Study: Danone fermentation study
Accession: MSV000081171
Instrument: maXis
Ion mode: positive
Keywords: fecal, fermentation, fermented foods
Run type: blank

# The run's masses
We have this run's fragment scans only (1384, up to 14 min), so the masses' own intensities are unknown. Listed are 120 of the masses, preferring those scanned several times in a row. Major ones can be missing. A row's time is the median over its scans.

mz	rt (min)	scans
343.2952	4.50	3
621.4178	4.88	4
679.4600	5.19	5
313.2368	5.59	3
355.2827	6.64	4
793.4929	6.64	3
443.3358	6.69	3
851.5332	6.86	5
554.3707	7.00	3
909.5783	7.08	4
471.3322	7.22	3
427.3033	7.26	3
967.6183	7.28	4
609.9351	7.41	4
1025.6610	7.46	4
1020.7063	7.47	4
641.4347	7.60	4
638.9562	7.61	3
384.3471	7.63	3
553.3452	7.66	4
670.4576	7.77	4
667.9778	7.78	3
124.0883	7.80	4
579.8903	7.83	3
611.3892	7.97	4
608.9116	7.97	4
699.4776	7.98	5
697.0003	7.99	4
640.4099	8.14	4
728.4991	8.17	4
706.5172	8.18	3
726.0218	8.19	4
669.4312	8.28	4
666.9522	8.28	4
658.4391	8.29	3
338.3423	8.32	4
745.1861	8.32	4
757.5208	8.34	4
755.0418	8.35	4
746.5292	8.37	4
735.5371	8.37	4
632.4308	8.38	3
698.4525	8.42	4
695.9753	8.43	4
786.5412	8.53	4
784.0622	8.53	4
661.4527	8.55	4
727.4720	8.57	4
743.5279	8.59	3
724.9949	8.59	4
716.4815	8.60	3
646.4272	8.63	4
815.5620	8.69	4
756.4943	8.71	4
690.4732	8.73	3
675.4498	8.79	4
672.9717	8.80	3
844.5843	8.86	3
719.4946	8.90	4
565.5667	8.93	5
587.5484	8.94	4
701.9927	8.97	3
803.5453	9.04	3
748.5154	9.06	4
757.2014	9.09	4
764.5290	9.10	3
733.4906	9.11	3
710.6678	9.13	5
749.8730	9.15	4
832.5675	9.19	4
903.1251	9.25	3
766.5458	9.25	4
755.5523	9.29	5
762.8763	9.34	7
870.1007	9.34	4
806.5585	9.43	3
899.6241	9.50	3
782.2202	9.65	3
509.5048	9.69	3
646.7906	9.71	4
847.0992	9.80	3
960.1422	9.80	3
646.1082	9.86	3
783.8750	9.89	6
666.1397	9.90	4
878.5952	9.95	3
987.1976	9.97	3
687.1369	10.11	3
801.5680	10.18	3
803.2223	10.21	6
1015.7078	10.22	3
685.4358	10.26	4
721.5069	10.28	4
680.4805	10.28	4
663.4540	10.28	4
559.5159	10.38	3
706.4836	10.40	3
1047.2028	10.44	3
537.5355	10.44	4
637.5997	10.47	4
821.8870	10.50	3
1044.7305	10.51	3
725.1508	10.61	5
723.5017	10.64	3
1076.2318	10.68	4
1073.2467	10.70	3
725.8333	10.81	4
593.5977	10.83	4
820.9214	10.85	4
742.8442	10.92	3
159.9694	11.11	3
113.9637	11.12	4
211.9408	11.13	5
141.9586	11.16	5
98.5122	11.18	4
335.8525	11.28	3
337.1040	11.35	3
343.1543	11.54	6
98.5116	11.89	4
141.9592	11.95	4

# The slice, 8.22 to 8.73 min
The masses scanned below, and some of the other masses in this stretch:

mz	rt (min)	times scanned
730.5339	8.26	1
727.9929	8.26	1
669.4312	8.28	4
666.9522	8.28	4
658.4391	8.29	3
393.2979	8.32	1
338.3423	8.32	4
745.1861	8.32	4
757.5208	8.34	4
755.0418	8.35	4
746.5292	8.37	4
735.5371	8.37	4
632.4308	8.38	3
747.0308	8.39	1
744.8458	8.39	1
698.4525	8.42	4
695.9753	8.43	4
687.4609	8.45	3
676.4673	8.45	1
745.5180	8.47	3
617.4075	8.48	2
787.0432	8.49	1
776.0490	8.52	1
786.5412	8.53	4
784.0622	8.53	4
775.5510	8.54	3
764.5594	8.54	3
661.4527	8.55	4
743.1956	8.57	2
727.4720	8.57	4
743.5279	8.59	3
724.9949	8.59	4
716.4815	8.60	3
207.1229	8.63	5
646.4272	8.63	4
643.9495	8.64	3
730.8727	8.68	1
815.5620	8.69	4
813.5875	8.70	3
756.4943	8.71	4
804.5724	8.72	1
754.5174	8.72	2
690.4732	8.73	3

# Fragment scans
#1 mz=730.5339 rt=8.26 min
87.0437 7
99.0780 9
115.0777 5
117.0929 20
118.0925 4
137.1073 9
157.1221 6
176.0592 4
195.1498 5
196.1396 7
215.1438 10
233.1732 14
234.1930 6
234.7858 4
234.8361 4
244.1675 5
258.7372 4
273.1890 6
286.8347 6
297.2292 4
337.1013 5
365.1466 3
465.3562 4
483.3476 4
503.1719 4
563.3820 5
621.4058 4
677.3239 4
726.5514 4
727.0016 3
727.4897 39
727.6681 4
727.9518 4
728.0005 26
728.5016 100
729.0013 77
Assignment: Fragments with one fitting formula: 137.1073 C8H13N2+, 87.0437 C4H7O2+.

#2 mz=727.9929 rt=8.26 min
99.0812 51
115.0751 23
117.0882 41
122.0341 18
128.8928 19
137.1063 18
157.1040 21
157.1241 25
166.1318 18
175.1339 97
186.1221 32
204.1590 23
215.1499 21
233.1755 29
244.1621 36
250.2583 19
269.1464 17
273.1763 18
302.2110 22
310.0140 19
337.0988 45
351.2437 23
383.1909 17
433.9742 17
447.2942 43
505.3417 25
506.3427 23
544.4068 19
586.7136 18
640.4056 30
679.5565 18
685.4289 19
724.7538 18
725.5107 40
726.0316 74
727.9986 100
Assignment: Fragments with one fitting formula: 137.1063 C8H13N2+, 122.0341 C5H4N3O+, 99.0812 C6H11O+.

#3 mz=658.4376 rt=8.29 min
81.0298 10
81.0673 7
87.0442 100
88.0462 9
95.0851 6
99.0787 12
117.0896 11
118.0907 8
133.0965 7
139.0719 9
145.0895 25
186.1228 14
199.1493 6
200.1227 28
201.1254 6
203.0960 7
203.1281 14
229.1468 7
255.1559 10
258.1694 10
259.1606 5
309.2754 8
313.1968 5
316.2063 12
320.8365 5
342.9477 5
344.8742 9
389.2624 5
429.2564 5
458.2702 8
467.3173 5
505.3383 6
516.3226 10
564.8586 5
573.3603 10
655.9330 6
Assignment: Fragments with one fitting formula: 133.0965 C5H13N2O2+, 95.0851 C7H11+, 87.0442 C4H7O2+.

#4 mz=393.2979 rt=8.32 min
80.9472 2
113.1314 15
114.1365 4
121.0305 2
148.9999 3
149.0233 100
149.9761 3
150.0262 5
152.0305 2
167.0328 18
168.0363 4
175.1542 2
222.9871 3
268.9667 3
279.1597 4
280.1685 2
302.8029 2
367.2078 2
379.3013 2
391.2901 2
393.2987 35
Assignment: Best ion formula, uncertain: C24H41O4+. A better scan would help confirm this. (p = 0.76).
Fragment ions:
113.1314 C8H17+
149.0233 C8H5O3+
167.0328 C8H7O4+
279.1597 C16H23O4+
393.2987 precursor

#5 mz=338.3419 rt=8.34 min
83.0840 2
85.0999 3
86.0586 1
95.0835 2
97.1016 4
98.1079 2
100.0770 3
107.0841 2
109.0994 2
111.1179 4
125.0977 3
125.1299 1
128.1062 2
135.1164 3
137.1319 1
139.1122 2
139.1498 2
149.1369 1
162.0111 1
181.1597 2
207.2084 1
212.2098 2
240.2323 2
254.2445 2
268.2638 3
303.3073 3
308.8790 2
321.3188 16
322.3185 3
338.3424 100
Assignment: Composition C22H44NO+; not identified further.

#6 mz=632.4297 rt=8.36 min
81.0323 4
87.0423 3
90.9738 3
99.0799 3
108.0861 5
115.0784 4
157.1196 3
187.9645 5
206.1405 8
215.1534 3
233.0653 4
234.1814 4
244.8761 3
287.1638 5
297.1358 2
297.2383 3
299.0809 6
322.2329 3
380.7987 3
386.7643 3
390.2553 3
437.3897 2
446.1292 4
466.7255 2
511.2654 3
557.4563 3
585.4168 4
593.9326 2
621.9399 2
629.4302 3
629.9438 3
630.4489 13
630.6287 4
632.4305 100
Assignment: Best ion formula, uncertain: C33H63NO8P+. A better scan would help confirm this.

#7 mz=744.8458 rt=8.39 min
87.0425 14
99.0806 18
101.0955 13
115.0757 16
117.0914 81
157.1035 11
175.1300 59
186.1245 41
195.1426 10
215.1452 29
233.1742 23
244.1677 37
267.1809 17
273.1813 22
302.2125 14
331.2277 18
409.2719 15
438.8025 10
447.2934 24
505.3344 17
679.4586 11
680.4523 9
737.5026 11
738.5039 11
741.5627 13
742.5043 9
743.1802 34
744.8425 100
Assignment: Fragments with one fitting formula: 117.0914 C6H13O2+, 115.0757 C6H11O2+, 99.0806 C6H11O+.

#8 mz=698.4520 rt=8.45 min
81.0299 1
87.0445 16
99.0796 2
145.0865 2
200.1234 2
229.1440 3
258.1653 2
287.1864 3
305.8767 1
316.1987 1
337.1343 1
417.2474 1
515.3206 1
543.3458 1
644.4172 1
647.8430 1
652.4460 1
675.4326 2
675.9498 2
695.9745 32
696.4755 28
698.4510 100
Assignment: Fragments with one fitting formula: 145.0865 C7H13O3+, 87.0445 C4H7O2+.

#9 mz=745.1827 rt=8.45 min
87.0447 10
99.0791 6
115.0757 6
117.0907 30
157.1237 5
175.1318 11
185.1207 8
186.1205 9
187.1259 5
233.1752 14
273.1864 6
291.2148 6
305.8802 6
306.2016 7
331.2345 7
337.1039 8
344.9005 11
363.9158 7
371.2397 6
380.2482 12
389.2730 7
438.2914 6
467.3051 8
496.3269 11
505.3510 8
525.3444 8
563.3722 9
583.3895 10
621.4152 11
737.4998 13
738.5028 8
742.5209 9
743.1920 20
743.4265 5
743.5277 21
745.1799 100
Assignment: Fragments with one fitting formula: 115.0757 C6H11O2+, 87.0447 C4H7O2+.

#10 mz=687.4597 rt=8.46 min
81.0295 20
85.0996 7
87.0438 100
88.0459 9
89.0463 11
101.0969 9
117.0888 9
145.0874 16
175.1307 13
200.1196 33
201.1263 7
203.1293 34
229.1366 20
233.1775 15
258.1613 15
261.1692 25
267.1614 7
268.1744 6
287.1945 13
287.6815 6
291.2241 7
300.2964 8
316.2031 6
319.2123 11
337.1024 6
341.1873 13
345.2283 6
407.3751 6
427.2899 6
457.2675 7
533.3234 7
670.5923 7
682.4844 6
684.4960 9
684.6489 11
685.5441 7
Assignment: Fragments with one fitting formula: 101.0969 C6H13O+, 87.0438 C4H7O2+.

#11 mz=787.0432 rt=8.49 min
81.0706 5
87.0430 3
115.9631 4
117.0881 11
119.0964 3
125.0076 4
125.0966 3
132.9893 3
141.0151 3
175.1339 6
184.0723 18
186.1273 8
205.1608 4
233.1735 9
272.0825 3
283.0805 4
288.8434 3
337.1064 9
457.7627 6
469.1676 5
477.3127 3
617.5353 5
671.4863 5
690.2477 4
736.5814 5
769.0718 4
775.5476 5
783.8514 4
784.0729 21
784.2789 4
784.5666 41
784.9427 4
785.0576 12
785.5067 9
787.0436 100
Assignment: Fragments with one fitting formula: 125.0966 C8H13O+, 87.0430 C4H7O2+, 81.0706 C6H9+.

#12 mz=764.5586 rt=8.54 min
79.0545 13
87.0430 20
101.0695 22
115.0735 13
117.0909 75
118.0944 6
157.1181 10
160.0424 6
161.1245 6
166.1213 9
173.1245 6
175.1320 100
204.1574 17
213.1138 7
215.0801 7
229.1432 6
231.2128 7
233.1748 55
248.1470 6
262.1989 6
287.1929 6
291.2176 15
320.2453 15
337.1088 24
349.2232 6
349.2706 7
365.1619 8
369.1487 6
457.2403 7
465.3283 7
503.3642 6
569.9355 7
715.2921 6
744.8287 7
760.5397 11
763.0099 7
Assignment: A weak lead: PC 36:4, C44H80NO8P, [M+H-H2O]+. (p = 0.68).
Fragment ions:
79.0545 C6H7+
87.0430 C4H7O2+
117.0909 C6H13O2+
175.1320 C9H19O3+
229.1432 C12H21O4+
233.1748 C12H25O4+
503.3642 C31H52O3P+

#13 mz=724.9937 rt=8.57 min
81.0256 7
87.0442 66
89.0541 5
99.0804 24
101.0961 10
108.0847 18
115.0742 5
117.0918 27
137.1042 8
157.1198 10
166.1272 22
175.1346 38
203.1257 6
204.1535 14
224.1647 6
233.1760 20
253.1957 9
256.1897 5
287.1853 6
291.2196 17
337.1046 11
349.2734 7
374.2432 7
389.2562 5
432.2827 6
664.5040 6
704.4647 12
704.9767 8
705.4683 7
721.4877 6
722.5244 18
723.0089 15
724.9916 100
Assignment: Fragments with one fitting formula: 101.0961 C6H13O+, 87.0442 C4H7O2+.

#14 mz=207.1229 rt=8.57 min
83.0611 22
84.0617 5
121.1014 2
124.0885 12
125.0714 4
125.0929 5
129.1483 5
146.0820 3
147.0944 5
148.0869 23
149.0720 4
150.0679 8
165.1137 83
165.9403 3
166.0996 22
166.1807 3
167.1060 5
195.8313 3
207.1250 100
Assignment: Likely formula C10H14N4O ([M+H]+, ion C10H15N4O+). (p = 0.79).
Fragment ions:
83.0611 C4H7N2+
125.0714 C6H9N2O+ (loss of C4H6N2)
148.0869 C8H10N3+ (loss of C2H5NO)
165.1137 C8H13N4+ (loss of C2H2O)
207.1250 precursor

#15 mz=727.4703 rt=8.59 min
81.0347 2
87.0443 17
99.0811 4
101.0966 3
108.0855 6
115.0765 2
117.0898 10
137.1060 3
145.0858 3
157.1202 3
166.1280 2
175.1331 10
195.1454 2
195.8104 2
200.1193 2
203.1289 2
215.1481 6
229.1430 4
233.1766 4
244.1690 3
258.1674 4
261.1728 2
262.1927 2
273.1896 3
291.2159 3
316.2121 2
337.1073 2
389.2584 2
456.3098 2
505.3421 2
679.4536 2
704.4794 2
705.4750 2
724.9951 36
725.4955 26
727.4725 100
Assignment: Fragments with one fitting formula: 101.0966 C6H13O+, 99.0811 C6H11O+, 87.0443 C4H7O2+.

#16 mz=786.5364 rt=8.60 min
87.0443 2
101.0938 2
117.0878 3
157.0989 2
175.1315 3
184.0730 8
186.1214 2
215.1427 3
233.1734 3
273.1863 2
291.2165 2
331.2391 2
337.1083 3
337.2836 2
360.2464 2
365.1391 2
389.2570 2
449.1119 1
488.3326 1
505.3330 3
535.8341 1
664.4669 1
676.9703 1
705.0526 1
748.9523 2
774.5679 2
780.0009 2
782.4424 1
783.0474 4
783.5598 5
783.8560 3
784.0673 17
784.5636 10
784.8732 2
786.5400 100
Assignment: Best ion formula, uncertain: C44H78NNaO7P+. This ion alone may not settle the call.

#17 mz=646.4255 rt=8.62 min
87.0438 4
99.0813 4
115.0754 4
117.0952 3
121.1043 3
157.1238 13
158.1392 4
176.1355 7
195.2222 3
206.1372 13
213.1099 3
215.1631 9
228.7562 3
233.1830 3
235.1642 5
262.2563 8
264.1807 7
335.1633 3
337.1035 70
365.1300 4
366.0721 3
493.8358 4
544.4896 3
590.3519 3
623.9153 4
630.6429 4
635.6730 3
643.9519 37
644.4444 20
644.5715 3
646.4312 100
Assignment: Fragments with one fitting formula: 158.1392 C6H16N5+, 115.0754 C6H11O2+.

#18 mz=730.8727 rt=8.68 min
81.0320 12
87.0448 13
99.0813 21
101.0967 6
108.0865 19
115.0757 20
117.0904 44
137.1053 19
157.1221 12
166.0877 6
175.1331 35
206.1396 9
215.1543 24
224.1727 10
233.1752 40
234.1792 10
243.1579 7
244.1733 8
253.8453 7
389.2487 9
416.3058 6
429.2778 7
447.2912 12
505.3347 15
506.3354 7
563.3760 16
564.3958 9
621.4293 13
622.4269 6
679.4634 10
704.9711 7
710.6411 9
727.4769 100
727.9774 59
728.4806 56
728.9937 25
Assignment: Fragments with one fitting formula: 115.0757 C6H11O2+, 101.0967 C6H13O+, 87.0448 C4H7O2+.

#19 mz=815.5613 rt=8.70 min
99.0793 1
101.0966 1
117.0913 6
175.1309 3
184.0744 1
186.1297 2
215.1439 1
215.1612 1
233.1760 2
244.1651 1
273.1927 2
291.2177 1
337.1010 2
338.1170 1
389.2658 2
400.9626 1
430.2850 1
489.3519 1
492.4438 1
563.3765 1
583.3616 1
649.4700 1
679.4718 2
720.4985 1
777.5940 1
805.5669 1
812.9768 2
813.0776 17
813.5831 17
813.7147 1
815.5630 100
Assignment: Fragments with one fitting formula: 117.0913 C6H13O2+, 101.0966 C6H13O+.

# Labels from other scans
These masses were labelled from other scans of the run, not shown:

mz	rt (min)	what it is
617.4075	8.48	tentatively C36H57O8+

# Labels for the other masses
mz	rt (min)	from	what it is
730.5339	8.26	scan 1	unassigned
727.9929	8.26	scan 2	unassigned
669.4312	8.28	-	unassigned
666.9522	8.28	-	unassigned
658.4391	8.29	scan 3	unassigned
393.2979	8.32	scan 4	tentatively C24H41O4+
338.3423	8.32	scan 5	probably C22H44NO+
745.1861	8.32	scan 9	unassigned
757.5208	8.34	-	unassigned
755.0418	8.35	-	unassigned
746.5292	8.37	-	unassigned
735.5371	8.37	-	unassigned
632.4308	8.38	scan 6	tentatively C33H63NO8P+
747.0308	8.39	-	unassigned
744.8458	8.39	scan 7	unassigned
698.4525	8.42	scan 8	unassigned
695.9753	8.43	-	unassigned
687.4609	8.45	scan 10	unassigned
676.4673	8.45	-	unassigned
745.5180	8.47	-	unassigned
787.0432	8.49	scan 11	unassigned
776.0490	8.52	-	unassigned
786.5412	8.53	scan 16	tentatively C44H78NNaO7P+
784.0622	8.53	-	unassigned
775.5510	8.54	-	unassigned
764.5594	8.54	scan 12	tentatively PC 36:4, C44H80NO8P [M+H-H2O]+
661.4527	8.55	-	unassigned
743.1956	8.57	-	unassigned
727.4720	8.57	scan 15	unassigned
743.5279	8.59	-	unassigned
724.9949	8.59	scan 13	unassigned
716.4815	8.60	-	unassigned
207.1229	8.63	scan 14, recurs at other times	probably C10H14N4O [M+H]+ (perhaps background, or a peak's tail)
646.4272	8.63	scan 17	unassigned
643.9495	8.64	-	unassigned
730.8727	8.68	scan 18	unassigned
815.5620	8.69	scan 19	unassigned
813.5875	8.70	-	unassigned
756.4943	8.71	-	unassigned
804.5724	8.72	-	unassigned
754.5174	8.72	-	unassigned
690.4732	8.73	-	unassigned